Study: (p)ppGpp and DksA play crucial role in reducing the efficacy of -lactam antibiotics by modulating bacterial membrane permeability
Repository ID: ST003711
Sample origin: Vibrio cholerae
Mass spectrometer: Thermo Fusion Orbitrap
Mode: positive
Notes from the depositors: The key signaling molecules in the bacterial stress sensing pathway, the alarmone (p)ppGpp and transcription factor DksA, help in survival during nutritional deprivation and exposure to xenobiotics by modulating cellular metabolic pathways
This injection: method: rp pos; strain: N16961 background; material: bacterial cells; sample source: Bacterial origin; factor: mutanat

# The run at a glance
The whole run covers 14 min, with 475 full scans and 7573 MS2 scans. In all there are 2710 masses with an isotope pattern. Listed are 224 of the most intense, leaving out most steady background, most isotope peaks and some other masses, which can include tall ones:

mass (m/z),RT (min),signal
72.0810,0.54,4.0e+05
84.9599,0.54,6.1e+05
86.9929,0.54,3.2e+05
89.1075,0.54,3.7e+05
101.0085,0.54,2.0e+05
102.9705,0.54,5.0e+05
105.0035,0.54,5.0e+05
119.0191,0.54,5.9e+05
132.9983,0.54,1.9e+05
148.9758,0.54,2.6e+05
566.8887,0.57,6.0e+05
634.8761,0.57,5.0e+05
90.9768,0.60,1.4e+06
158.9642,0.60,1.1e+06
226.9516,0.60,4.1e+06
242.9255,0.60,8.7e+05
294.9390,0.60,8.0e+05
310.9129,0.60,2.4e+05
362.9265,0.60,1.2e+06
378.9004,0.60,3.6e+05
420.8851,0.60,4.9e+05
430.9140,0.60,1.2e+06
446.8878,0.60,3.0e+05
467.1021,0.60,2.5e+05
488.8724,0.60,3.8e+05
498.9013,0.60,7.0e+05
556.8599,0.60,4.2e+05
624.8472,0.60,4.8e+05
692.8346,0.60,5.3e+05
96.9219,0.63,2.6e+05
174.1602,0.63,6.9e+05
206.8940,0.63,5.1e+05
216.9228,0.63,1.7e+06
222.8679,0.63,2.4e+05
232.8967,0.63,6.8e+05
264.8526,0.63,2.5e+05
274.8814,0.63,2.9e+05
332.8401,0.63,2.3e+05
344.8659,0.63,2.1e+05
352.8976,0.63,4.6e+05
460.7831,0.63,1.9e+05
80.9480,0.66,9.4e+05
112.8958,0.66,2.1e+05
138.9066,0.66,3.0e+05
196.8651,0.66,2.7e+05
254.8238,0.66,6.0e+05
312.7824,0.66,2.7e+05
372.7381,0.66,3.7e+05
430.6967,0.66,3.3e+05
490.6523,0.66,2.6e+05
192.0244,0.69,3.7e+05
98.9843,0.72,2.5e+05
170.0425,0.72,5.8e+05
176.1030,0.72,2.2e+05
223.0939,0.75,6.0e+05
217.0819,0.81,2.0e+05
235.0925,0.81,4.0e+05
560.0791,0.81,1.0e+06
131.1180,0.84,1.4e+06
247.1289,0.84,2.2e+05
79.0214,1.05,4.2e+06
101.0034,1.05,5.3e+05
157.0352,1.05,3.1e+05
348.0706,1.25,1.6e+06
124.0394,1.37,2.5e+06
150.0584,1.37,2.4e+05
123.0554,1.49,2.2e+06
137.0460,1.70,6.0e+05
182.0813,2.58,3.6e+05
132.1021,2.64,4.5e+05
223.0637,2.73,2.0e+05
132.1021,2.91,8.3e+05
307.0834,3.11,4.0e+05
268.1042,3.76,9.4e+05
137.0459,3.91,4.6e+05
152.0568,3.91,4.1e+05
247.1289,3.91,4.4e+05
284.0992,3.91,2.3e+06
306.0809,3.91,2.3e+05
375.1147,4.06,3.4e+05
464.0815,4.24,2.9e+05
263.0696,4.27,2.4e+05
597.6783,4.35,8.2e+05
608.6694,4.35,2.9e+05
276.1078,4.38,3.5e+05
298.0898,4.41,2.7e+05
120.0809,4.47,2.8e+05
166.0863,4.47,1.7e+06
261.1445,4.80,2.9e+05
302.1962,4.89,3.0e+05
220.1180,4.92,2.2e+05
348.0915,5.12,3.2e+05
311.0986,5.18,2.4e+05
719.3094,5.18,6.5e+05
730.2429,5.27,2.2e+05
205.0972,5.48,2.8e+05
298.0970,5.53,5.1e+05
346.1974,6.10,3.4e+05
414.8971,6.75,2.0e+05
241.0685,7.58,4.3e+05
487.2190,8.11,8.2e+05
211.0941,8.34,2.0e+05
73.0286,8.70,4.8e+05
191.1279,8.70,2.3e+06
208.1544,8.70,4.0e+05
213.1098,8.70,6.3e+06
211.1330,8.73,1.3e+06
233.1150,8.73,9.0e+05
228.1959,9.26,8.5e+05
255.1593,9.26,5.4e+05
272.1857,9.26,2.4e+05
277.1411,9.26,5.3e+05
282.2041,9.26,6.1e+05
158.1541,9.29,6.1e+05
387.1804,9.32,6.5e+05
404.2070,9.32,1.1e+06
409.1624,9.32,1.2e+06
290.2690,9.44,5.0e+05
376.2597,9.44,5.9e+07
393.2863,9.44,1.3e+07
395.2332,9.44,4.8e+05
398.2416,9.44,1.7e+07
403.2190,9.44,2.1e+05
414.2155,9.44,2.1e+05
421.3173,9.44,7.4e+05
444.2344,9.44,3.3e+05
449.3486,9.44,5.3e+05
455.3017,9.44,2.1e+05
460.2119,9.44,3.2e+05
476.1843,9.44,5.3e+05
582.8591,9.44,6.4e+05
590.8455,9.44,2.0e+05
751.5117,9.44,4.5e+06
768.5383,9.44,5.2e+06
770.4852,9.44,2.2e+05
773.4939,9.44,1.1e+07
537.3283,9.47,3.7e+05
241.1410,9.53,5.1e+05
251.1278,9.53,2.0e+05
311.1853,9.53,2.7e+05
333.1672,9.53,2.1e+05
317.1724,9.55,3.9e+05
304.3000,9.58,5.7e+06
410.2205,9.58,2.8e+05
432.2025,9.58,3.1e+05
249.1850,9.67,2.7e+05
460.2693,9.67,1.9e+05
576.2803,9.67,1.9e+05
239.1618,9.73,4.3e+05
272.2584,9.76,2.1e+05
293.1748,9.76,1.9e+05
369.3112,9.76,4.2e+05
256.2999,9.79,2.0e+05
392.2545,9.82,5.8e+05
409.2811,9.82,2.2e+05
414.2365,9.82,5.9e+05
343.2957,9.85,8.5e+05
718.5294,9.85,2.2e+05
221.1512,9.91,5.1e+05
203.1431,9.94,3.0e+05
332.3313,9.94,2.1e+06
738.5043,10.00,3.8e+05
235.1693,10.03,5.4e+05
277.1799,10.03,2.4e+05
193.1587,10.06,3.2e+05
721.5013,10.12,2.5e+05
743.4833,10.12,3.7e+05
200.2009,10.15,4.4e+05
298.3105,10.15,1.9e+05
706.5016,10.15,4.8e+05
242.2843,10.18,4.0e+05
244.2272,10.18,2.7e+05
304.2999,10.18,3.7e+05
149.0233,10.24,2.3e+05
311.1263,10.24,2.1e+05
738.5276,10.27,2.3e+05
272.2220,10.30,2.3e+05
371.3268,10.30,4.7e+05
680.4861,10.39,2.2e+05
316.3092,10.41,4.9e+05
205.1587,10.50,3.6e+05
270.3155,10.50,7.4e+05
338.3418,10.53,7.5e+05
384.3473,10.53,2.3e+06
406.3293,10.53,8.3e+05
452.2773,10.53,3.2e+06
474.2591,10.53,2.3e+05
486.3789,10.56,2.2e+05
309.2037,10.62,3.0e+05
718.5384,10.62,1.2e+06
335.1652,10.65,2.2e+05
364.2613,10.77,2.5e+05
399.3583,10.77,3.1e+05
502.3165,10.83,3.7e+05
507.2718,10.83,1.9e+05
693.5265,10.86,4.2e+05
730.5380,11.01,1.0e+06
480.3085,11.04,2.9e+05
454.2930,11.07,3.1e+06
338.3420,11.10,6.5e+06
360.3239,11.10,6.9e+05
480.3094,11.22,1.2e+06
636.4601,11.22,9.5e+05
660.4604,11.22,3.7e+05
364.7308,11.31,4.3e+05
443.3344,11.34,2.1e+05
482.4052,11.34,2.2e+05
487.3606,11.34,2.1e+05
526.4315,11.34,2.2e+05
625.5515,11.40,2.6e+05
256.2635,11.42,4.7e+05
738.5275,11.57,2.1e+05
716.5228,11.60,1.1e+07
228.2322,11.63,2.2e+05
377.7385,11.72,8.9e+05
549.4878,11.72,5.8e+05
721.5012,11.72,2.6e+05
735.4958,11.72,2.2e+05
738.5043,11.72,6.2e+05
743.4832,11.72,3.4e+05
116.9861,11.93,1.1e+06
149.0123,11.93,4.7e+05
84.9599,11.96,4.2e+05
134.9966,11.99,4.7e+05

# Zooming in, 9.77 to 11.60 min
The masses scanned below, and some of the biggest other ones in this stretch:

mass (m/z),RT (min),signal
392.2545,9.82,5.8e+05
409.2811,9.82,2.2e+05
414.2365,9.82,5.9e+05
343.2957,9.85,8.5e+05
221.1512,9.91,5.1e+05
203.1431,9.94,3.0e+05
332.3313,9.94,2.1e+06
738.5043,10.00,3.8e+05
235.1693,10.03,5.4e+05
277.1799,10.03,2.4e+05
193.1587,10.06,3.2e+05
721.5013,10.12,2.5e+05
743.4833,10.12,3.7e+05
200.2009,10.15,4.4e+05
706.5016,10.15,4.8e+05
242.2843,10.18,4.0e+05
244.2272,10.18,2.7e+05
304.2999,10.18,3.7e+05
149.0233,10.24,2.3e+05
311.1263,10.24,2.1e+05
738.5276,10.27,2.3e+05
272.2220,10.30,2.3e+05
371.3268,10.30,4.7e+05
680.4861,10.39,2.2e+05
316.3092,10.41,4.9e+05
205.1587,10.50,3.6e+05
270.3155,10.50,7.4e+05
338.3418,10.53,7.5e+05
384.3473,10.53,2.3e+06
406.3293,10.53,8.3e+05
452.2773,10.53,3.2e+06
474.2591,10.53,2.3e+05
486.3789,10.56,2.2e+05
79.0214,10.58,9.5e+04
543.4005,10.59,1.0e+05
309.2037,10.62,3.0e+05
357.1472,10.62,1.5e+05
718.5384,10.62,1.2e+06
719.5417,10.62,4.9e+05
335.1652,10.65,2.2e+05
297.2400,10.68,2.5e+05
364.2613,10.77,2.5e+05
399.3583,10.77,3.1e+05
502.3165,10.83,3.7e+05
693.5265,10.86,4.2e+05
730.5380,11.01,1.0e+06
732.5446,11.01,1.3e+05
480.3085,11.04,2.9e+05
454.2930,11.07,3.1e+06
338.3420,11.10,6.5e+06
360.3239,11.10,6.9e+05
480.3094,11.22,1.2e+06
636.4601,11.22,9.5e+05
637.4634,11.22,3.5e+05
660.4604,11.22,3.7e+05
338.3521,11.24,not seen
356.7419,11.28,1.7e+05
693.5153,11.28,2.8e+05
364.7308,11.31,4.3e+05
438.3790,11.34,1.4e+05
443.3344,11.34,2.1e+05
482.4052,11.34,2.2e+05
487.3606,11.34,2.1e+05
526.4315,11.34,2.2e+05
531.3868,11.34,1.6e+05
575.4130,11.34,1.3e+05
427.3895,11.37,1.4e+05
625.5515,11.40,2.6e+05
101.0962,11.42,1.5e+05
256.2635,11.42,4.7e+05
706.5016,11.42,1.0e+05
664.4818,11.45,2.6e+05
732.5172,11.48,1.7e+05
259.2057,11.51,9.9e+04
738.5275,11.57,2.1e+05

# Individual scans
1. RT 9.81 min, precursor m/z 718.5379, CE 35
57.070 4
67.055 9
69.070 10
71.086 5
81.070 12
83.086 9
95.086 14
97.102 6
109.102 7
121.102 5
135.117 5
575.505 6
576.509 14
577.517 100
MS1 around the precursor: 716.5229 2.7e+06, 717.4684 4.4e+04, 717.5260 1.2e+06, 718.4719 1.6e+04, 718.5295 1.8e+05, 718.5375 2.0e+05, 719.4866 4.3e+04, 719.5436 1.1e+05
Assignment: Composition C39H77NO8P+; not identified further. The spectrum may be mixed.

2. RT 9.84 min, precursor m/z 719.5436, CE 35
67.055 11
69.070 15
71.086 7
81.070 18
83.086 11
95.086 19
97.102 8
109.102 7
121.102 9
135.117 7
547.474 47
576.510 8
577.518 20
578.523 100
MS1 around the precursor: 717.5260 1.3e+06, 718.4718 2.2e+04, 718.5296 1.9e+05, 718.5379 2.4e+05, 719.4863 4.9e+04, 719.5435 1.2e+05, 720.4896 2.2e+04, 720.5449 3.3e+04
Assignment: Best ion formula, uncertain: C39H77NO8P+. What was isolated is the M+1 isotope of that ion.

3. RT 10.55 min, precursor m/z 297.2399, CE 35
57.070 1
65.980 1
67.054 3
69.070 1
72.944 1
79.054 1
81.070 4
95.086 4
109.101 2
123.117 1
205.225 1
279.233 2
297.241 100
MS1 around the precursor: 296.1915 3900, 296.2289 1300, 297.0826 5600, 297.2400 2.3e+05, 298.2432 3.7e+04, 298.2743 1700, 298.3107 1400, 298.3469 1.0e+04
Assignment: Ion C16H34NaO3+, likely [M+Na]+ of C16H34O3; structure open. This ion alone may not settle the call.
Peak formulas, by exact mass:
297.241: precursor
123.117: C9H15+
109.101: C8H13+
95.086: C7H11+
81.070: C6H9+
79.054: C6H7+
69.070: C5H9+
67.054: C5H7+
57.070: C4H9+

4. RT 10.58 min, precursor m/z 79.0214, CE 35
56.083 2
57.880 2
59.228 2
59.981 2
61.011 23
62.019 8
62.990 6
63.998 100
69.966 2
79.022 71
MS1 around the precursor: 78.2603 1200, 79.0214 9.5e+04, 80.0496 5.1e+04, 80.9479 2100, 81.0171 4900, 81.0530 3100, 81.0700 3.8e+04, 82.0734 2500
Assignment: Likely Dimethyl sulfoxide, C[S+](C)[O-] (C2H6OS, [M+H]+). This scan alone may not settle the call.
Peak formulas, by exact mass:
79.022: precursor
62.990: CH3OS+ loss of CH4
61.011: C2H5S+ loss of H2O
Structure candidates for C2H6OS [M+H]+, most likely first:
0.84 Dimethyl sulfoxide, C[S+](C)[O-]
0.16 none of these

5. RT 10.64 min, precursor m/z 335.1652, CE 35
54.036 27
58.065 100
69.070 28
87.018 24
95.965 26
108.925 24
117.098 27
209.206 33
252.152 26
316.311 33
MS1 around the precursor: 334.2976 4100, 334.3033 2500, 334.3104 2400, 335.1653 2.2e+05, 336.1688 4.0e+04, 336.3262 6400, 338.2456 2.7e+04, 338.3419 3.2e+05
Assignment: By mass alone: 69.070 C5H9+, 58.065 C3H8N+.

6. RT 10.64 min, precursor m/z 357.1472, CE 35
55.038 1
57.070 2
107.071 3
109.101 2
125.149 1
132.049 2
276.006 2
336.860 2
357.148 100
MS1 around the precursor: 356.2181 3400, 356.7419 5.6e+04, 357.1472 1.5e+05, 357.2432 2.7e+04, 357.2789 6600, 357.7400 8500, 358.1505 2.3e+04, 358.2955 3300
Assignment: Best ion formula, uncertain: C24H21O3+. Possibly formed in the source.

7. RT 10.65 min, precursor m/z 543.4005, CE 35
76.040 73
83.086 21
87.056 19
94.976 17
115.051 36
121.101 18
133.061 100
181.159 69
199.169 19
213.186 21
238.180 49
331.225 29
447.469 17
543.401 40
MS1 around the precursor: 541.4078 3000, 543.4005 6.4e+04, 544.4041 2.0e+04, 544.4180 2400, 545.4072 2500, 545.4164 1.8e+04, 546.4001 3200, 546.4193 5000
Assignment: Ion C29H55N2O7+, likely [M+H]+ of C29H54N2O7; structure open.
Peak formulas, by exact mass:
543.401: precursor
331.225: C16H31N2O5+
238.180: C14H24NO2+
213.186: C13H25O2+
199.169: C12H23O2+
181.159: C12H21O+
133.061: C4H9N2O3+
121.101: C9H13+
115.051: C4H7N2O2+
87.056: C3H7N2O+
83.086: C6H11+
76.040: C2H6NO2+

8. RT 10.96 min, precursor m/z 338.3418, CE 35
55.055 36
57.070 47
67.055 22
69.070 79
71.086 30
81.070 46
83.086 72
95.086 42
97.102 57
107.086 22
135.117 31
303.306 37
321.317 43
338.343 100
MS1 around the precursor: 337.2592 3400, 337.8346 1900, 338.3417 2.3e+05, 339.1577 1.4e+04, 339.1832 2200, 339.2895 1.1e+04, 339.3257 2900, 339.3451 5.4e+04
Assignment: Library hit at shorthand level: FA 22:1 amide | C22H43NO | [M+H]+. Double-bond position and branching are not determined.
Peak formulas, by exact mass:
338.343: precursor
321.317: C22H41O+ loss of NH3
303.306: C22H39+ loss of H2O + NH3
135.117: C10H15+
107.086: C8H11+
97.102: C7H13+
95.086: C7H11+
83.086: C6H11+
81.070: C6H9+
71.086: C5H11+
69.070: C5H9+
67.055: C5H7+
57.070: C4H9+
55.055: C4H7+

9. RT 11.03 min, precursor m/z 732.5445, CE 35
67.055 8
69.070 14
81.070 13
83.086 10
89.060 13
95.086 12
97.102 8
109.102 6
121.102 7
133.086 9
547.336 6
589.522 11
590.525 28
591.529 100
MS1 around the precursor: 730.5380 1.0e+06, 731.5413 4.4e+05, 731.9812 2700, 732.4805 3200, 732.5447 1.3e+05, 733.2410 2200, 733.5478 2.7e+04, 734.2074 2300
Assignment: Best ion formula, uncertain: C40H77NO8P+. What was isolated is the M+2 isotope of that ion.

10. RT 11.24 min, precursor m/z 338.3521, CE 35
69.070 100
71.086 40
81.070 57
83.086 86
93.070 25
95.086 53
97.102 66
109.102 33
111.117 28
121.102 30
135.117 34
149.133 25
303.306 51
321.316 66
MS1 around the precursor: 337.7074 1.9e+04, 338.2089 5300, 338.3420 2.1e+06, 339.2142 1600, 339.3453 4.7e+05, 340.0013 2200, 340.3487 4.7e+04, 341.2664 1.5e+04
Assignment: By mass alone: 135.117 C10H15+, 121.102 C9H13+, 111.117 C8H15+, 109.102 C8H13+, 97.102 C7H13+, 95.086 C7H11+, 93.070 C7H9+, 83.086 C6H11+, 81.070 C6H9+, 71.086 C5H11+, 69.070 C5H9+.

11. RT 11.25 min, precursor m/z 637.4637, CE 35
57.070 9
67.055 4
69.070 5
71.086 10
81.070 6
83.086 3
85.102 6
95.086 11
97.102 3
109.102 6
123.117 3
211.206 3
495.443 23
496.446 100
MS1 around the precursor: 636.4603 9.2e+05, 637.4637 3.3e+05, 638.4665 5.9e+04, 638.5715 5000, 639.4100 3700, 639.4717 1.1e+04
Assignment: Composition C33H67NO8P+; not identified further. What was isolated is the M+1 isotope of that ion.

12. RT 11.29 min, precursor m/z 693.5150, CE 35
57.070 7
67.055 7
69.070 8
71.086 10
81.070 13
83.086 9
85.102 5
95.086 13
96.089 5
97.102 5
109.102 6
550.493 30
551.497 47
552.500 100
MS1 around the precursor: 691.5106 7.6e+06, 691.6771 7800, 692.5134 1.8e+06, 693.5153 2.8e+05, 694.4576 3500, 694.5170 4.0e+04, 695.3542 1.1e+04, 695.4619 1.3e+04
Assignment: Best ion formula, uncertain: C36H74N2O8P+. This ion alone may not settle the call.
Peak formulas, by exact mass:
552.500: C34H66NO4+
109.102: C8H13+
97.102: C7H13+
95.086: C7H11+
85.102: C6H13+
83.086: C6H11+
81.070: C6H9+
71.086: C5H11+
69.070: C5H9+
67.055: C5H7+
57.070: C4H9+

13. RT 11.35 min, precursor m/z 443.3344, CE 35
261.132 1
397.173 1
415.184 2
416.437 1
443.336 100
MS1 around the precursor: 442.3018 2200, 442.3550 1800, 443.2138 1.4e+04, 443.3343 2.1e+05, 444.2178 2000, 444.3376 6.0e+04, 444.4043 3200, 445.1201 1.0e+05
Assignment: Ion C23H48NaO6+, likely [M+Na]+ of C23H48O6; structure open.

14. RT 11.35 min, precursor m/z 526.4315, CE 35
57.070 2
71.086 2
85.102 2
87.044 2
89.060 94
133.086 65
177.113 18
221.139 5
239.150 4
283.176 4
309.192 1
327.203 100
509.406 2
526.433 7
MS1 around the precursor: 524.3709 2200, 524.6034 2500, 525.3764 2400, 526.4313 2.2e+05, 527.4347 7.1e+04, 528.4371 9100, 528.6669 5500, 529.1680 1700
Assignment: Ion C27H60NO8+, likely [M+NH4]+ of C27H56O8; structure open.
Peak formulas, by exact mass:
526.433: precursor
327.203: C14H31O8+
239.150: C10H23O6+

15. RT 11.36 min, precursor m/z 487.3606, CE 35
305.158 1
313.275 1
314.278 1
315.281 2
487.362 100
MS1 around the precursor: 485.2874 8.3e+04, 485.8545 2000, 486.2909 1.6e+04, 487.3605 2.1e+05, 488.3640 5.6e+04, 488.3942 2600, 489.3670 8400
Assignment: Composition C25H52NaO7+; not identified further. This ion alone may not settle the call.

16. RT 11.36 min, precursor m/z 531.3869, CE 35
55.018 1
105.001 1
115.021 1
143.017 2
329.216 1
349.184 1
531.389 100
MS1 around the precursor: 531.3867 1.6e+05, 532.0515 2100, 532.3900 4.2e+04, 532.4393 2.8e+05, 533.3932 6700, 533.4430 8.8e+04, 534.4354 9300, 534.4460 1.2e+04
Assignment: Comes out with scan 14, and together they fit one molecule, C27H56O8, as [M+NH4]+ there and [M+Na]+ here. The ion is then C27H56NaO8+.

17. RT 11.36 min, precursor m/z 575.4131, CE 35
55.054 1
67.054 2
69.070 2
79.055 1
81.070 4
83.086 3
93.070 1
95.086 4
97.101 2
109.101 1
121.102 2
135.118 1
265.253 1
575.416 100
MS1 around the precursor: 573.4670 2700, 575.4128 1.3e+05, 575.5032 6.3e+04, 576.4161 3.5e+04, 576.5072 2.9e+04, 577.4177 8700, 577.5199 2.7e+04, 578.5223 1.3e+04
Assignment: Ion C29H60NaO9+, likely [M+Na]+ of C29H60O9; structure open. This ion alone may not settle the call.
Peak formulas, by exact mass:
575.416: precursor
265.253: C18H33O+
135.118: C10H15+
121.102: C9H13+
109.101: C8H13+
97.101: C7H13+
95.086: C7H11+
93.070: C7H9+
83.086: C6H11+
81.070: C6H9+
79.055: C6H7+
69.070: C5H9+
67.054: C5H7+
55.054: C4H7+

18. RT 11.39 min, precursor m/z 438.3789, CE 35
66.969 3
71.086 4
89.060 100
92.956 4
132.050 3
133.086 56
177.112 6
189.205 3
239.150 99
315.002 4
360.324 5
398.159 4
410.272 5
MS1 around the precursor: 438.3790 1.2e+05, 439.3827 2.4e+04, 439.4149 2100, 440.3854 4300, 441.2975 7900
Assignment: Appears at about the same time as scan 13, and the two masses fit one molecule, C23H48O6, as [M+Na]+ there and [M+NH4]+ here. So this ion is probably C23H52NO6+.
Peak formulas, by exact mass:
239.150: C10H23O6+
71.086: C5H11+
Structure candidates for C23H48O6 [M+NH4]+, most likely first:
0.20 2-[2-[2-[2-(2-tridecoxyethoxy)ethoxy]ethoxy]ethoxy]ethanol, CCCCCCCCCCCCCOCCOCCOCCOCCOCCO
0.11 CCCCCCCCCCCC(C)OCCOCCOCCOCCOCCO (in silico)
0.69 none of these

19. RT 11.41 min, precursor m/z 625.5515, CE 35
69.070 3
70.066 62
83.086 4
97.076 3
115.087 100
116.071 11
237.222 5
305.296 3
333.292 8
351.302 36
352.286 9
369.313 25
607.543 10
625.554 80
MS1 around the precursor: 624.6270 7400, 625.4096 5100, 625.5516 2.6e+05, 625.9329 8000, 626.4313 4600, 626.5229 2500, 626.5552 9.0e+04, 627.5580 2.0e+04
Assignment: [M+H]+ of C37H72N2O5; a weak lead is CCCCCCCCCCCCCCCC(=O)OC(CCCCCCCCCCCCC)CC(=O)NC(CCCN)C(=O)O or something close to it. Likely class: Carboxylic acids and derivatives.
Peak formulas, by exact mass:
625.554: precursor
607.543: C37H71N2O4+ loss of H2O
369.313: C21H41N2O3+
352.286: C21H38NO3+
351.302: C21H39N2O2+
333.292: C21H37N2O+
237.222: C16H29O+
116.071: C5H10NO2+
115.087: C5H11N2O+
70.066: C4H8N+
Structure candidates for C37H72N2O5 [M+H]+, most likely first:
0.42 CCCCCCCCCCCCCCCC(=O)OC(CCCCCCCCCCCCC)CC(=O)NC(CCCN)C(=O)O
0.04 CCCCCCCCCCCCCCCC(=O)OC(CCCCCCCC)CCCCCCC(=O)NC(CCCN)C(=O)O
0.54 none of these

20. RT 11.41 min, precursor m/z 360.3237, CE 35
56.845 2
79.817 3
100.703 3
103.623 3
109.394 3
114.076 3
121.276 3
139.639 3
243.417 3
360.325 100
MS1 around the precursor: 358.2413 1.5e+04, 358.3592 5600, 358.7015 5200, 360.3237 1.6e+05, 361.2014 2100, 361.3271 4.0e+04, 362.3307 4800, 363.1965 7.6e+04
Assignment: This mass peaks at the same time as that of scan 8, and the two masses fit one molecule, C22H43NO, as [M+H]+ there and [M+Na]+ here. The ion is then C22H43NNaO+.

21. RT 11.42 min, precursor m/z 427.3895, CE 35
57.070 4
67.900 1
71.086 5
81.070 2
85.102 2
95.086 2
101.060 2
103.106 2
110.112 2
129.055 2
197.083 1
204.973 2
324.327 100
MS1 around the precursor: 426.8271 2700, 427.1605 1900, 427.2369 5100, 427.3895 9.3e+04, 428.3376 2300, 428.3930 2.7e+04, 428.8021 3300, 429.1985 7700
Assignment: [M+H]+ of C25H50N2O3; a weak lead is carboxymethyl-dimethyl-[3-(octadecanoylamino)propyl]azanium, CCCCCCCCCCCCCCCCCC(=O)NCCC[N+](C)(C)CC(=O)[O-] or something close to it. Likely class: Carboxylic acids and derivatives.
Peak formulas, by exact mass:
324.327: C21H42NO+
71.086: C5H11+
57.070: C4H9+

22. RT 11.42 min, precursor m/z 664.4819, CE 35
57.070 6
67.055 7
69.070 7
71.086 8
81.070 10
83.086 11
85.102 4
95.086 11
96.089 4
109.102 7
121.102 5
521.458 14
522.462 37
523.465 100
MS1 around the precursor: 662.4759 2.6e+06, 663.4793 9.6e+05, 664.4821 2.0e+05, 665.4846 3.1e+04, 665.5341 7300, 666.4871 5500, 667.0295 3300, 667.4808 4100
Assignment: Mass differences fit C2H8NO4P to 523.465. By mass alone: 121.102 C9H13+, 109.102 C8H13+, 95.086 C7H11+, 83.086 C6H11+, 81.070 C6H9+, 71.086 C5H11+, 69.070 C5H9+, 67.055 C5H7+, 57.070 C4H9+.

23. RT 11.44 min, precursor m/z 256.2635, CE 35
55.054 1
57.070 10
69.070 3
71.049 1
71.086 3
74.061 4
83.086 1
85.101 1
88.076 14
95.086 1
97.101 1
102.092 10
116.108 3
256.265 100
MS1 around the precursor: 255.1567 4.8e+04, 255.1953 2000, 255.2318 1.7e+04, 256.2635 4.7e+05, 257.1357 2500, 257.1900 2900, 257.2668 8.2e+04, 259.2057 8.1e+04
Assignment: C16H33NO, seen as [M+H]+. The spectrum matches Palmitamide, CCCCCCCCCCCCCCCC(N)=O (MSI level 2). Lipid shorthand: FA 16:0 amide. Branching and double-bond position are not determined by this spectrum.
Peak formulas, by exact mass:
256.265: precursor
116.108: C6H14NO+
102.092: C5H12NO+
97.101: C7H13+
95.086: C7H11+
88.076: C4H10NO+
85.101: C6H13+
83.086: C6H11+
74.061: C3H8NO+
71.086: C5H11+
71.049: C4H7O+
69.070: C5H9+
57.070: C4H9+
55.054: C4H7+

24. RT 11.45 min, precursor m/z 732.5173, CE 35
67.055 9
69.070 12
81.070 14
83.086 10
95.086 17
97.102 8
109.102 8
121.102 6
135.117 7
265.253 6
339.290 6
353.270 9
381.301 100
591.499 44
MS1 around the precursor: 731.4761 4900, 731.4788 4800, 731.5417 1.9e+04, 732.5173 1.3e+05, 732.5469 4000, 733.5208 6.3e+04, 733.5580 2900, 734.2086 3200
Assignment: Composition C39H75NO9P+; not identified further. Likely class: Glycerophospholipids.
Peak formulas, by exact mass:
591.499: C37H67O5+
381.301: C23H41O4+
353.270: C21H37O4+
339.290: C21H39O3+
265.253: C18H33O+
135.117: C10H15+
121.102: C9H13+
109.102: C8H13+
97.102: C7H13+
95.086: C7H11+
83.086: C6H11+
81.070: C6H9+
69.070: C5H9+
67.055: C5H7+

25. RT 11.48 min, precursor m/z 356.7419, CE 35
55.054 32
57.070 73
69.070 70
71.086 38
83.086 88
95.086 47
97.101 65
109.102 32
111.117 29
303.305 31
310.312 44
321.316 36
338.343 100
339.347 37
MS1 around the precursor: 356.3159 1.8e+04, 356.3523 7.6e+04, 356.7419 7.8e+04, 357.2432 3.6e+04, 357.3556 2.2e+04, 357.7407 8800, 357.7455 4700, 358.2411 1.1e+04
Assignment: By mass alone: 111.117 C8H15+, 109.102 C8H13+, 97.101 C7H13+, 95.086 C7H11+, 83.086 C6H11+, 71.086 C5H11+, 69.070 C5H9+, 57.070 C4H9+, 55.054 C4H7+. The spectrum may be mixed.

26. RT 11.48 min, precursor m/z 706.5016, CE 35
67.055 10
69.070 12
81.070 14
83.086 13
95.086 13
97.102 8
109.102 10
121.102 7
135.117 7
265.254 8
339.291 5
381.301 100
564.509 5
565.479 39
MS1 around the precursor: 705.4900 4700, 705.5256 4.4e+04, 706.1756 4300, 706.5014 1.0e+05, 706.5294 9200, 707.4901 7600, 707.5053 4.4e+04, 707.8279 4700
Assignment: Candidate ion formulas, none certain: C37H73NO9P+, score 0.87. If right, neutral C37H72NO9P, [M+H]+. Assuming C37H73NO9P+: fragments: 565.479 C35H66O3P+, 381.301 C23H41O4+, 339.291 C21H39O3+, 265.254 C18H33O+, 135.117 C10H15+, 121.102 C9H13+, 109.102 C8H13+, 97.102 C7H13+, 95.086 C7H11+, 83.086 C6H11+, 81.070 C6H9+, 69.070 C5H9+, 67.055 C5H7+.

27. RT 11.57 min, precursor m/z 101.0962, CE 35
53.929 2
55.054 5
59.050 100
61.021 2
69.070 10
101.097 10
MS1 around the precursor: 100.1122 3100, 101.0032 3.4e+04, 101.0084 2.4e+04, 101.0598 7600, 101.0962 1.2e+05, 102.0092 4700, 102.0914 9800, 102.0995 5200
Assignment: Ion C6H13O+, likely [M+H]+ of C6H12O; structure open.
Peak formulas, by exact mass:
101.097: precursor
69.070: C5H9+ loss of CH4O
59.050: C3H7O+ loss of C3H6
55.054: C4H7+ loss of C2H6O

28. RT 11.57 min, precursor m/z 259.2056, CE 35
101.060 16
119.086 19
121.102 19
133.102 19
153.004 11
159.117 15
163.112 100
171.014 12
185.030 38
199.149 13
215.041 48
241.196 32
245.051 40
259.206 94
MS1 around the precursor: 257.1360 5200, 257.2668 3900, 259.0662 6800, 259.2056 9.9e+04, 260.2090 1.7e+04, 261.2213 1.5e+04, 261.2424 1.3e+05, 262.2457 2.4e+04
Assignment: Composition C18H27O+; not identified further.
Peak formulas, by exact mass:
259.206: precursor
241.196: C18H25+ loss of H2O
199.149: C15H19+ loss of C3H8O
163.112: C11H15O+ loss of C7H12
159.117: C12H15+
133.102: C10H13+
121.102: C9H13+
119.086: C9H11+

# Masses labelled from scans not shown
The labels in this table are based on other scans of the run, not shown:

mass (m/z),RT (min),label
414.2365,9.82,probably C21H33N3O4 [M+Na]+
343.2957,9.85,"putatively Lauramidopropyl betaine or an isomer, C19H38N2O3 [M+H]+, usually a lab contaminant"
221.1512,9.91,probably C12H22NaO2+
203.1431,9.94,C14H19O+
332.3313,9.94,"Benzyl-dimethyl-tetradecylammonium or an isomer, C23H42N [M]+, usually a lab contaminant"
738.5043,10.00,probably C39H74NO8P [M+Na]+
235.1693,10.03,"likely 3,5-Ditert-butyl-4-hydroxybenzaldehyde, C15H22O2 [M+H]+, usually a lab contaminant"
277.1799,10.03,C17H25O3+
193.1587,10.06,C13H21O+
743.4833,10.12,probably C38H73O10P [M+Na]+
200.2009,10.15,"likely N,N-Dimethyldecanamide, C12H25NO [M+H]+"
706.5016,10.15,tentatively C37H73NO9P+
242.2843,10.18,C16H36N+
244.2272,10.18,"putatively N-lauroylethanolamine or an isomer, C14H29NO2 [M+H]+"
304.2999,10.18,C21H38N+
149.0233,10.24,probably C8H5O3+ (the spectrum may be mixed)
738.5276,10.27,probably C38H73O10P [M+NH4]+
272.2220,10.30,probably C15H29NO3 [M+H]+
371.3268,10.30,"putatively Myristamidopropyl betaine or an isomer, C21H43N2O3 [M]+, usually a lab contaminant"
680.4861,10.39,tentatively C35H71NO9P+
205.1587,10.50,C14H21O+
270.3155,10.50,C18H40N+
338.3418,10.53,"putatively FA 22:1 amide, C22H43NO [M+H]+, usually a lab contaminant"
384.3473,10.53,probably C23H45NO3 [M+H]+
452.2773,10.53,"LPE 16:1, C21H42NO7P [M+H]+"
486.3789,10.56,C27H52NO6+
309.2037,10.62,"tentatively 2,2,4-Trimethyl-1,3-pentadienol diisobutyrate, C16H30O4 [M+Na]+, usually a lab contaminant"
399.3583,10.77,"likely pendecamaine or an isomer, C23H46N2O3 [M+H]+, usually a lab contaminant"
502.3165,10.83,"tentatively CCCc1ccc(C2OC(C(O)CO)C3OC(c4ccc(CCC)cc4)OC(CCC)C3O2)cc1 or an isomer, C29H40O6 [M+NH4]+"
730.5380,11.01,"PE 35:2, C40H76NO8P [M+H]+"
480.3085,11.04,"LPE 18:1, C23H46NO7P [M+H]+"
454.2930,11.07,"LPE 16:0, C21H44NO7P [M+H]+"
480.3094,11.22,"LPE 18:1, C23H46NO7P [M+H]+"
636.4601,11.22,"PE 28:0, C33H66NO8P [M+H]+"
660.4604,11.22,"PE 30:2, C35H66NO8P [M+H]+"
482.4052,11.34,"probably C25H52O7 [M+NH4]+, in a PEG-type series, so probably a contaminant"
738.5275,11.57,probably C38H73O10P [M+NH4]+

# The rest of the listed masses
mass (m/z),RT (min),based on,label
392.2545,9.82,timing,probably [M+H]+ of the molecule that gives 414.2365 (C21H33N3O4)
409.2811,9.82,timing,probably [M+NH4]+ of the molecule that gives 414.2365 (C21H33N3O4)
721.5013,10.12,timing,probably [M+H]+ of the molecule that gives 743.4833 (C38H73O10P)
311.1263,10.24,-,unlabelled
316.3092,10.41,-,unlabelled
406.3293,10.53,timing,probably [M+Na]+ of the molecule that gives 384.3473 (C23H45NO3)
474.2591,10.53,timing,probably [M+Na]+ of the molecule that gives 452.2773 (LPE 16:1)
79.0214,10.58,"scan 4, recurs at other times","likely Dimethyl sulfoxide, C2H6OS [M+H]+, usually a lab contaminant (perhaps background, or a peak's tail)"
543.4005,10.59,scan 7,probably C29H54N2O7 [M+H]+
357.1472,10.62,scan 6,tentatively C24H21O3+
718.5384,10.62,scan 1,probably C39H77NO8P+ (the spectrum may be mixed)
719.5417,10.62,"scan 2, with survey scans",probably an isotope peak of 718.5384
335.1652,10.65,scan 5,unlabelled
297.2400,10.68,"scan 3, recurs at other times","probably C16H34O3 [M+Na]+ (perhaps background, or a peak's tail)"
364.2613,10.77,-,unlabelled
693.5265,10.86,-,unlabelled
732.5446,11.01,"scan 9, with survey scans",probably an isotope peak of 730.5380
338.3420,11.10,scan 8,"putatively FA 22:1 amide, C22H43NO [M+H]+, usually a lab contaminant"
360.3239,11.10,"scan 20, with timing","probably [M+Na]+ of the molecule that gives 338.3420 (putatively FA 22:1 amide), usually a lab contaminant"
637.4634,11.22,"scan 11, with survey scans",probably an isotope peak of 636.4601
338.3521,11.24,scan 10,unlabelled
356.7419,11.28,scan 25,unlabelled
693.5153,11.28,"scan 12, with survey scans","probably an isotope peak of 690.5073, and not the ion that its scan alone suggests"
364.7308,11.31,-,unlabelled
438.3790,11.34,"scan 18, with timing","probably [M+NH4]+ of the molecule that gives 443.3344 (C23H48O6), in a PEG-type series, so probably a contaminant"
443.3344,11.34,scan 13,"probably C23H48O6 [M+Na]+, in a PEG-type series, so probably a contaminant"
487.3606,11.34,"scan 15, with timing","probably [M+Na]+ of the molecule that gives 482.4052 (C25H52O7), in a PEG-type series, so probably a contaminant"
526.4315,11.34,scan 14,"probably C27H56O8 [M+NH4]+, in a PEG-type series, so probably a contaminant"
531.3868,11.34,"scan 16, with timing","probably [M+Na]+ of the molecule that gives 526.4315 (C27H56O8), in a PEG-type series, so probably a contaminant"
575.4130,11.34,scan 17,"probably C29H60O9 [M+Na]+, in a PEG-type series, so probably a contaminant"
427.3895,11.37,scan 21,"tentatively carboxymethyl-dimethyl-[3-(octadecanoylamino)propyl]azanium or an isomer, C25H50N2O3 [M+H]+, usually a lab contaminant"
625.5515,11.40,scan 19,"tentatively CCCCCCCCCCCCCCCC(=O)OC(CCCCCCCCCCCCC)CC(=O)NC(CCCN)C(=O)O or an isomer, C37H72N2O5 [M+H]+"
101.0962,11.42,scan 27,probably C6H12O [M+H]+
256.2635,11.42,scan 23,"putatively Palmitamide or an isomer, C16H33NO [M+H]+, usually a lab contaminant"
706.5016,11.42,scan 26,unlabelled
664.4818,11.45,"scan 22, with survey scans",probably an isotope peak of 662.4757
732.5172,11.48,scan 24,C39H75NO9P+
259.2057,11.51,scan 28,C18H27O+

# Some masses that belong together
- At 9.82 min, 3 masses probably come from one molecule, C21H33N3O4: 414.2365 [M+Na]+, 392.2545 [M+H]+ and 409.2811 [M+NH4]+.
- At 10.12 min, 2 masses probably come from one molecule, C38H73O10P: 743.4833 [M+Na]+ and 721.5013 [M+H]+.
- At 10.53 min, 2 masses probably come from one molecule, LPE 16:1 (C21H42NO7P): 452.2773 [M+H]+ and 474.2591 [M+Na]+.
- At 10.53 min, 2 masses probably come from one molecule, C23H45NO3: 384.3473 [M+H]+ and 406.3293 [M+Na]+.
- At 11.10 min, 2 masses probably come from one molecule, putatively FA 22:1 amide (C22H43NO), usually a lab contaminant: 338.3420 [M+H]+ and 360.3239 [M+Na]+.
- At 11.34 min, 2 masses probably come from one molecule, C27H56O8, in a PEG-type series, so probably a contaminant: 526.4315 [M+NH4]+ and 531.3868 [M+Na]+.
- At 11.34 min, 2 masses probably come from one molecule, C23H48O6, in a PEG-type series, so probably a contaminant: 443.3344 [M+Na]+ and 438.3790 [M+NH4]+.
- At 11.34 min, 2 masses probably come from one molecule, C25H52O7, in a PEG-type series, so probably a contaminant: 482.4052 [M+NH4]+ and 487.3606 [M+Na]+.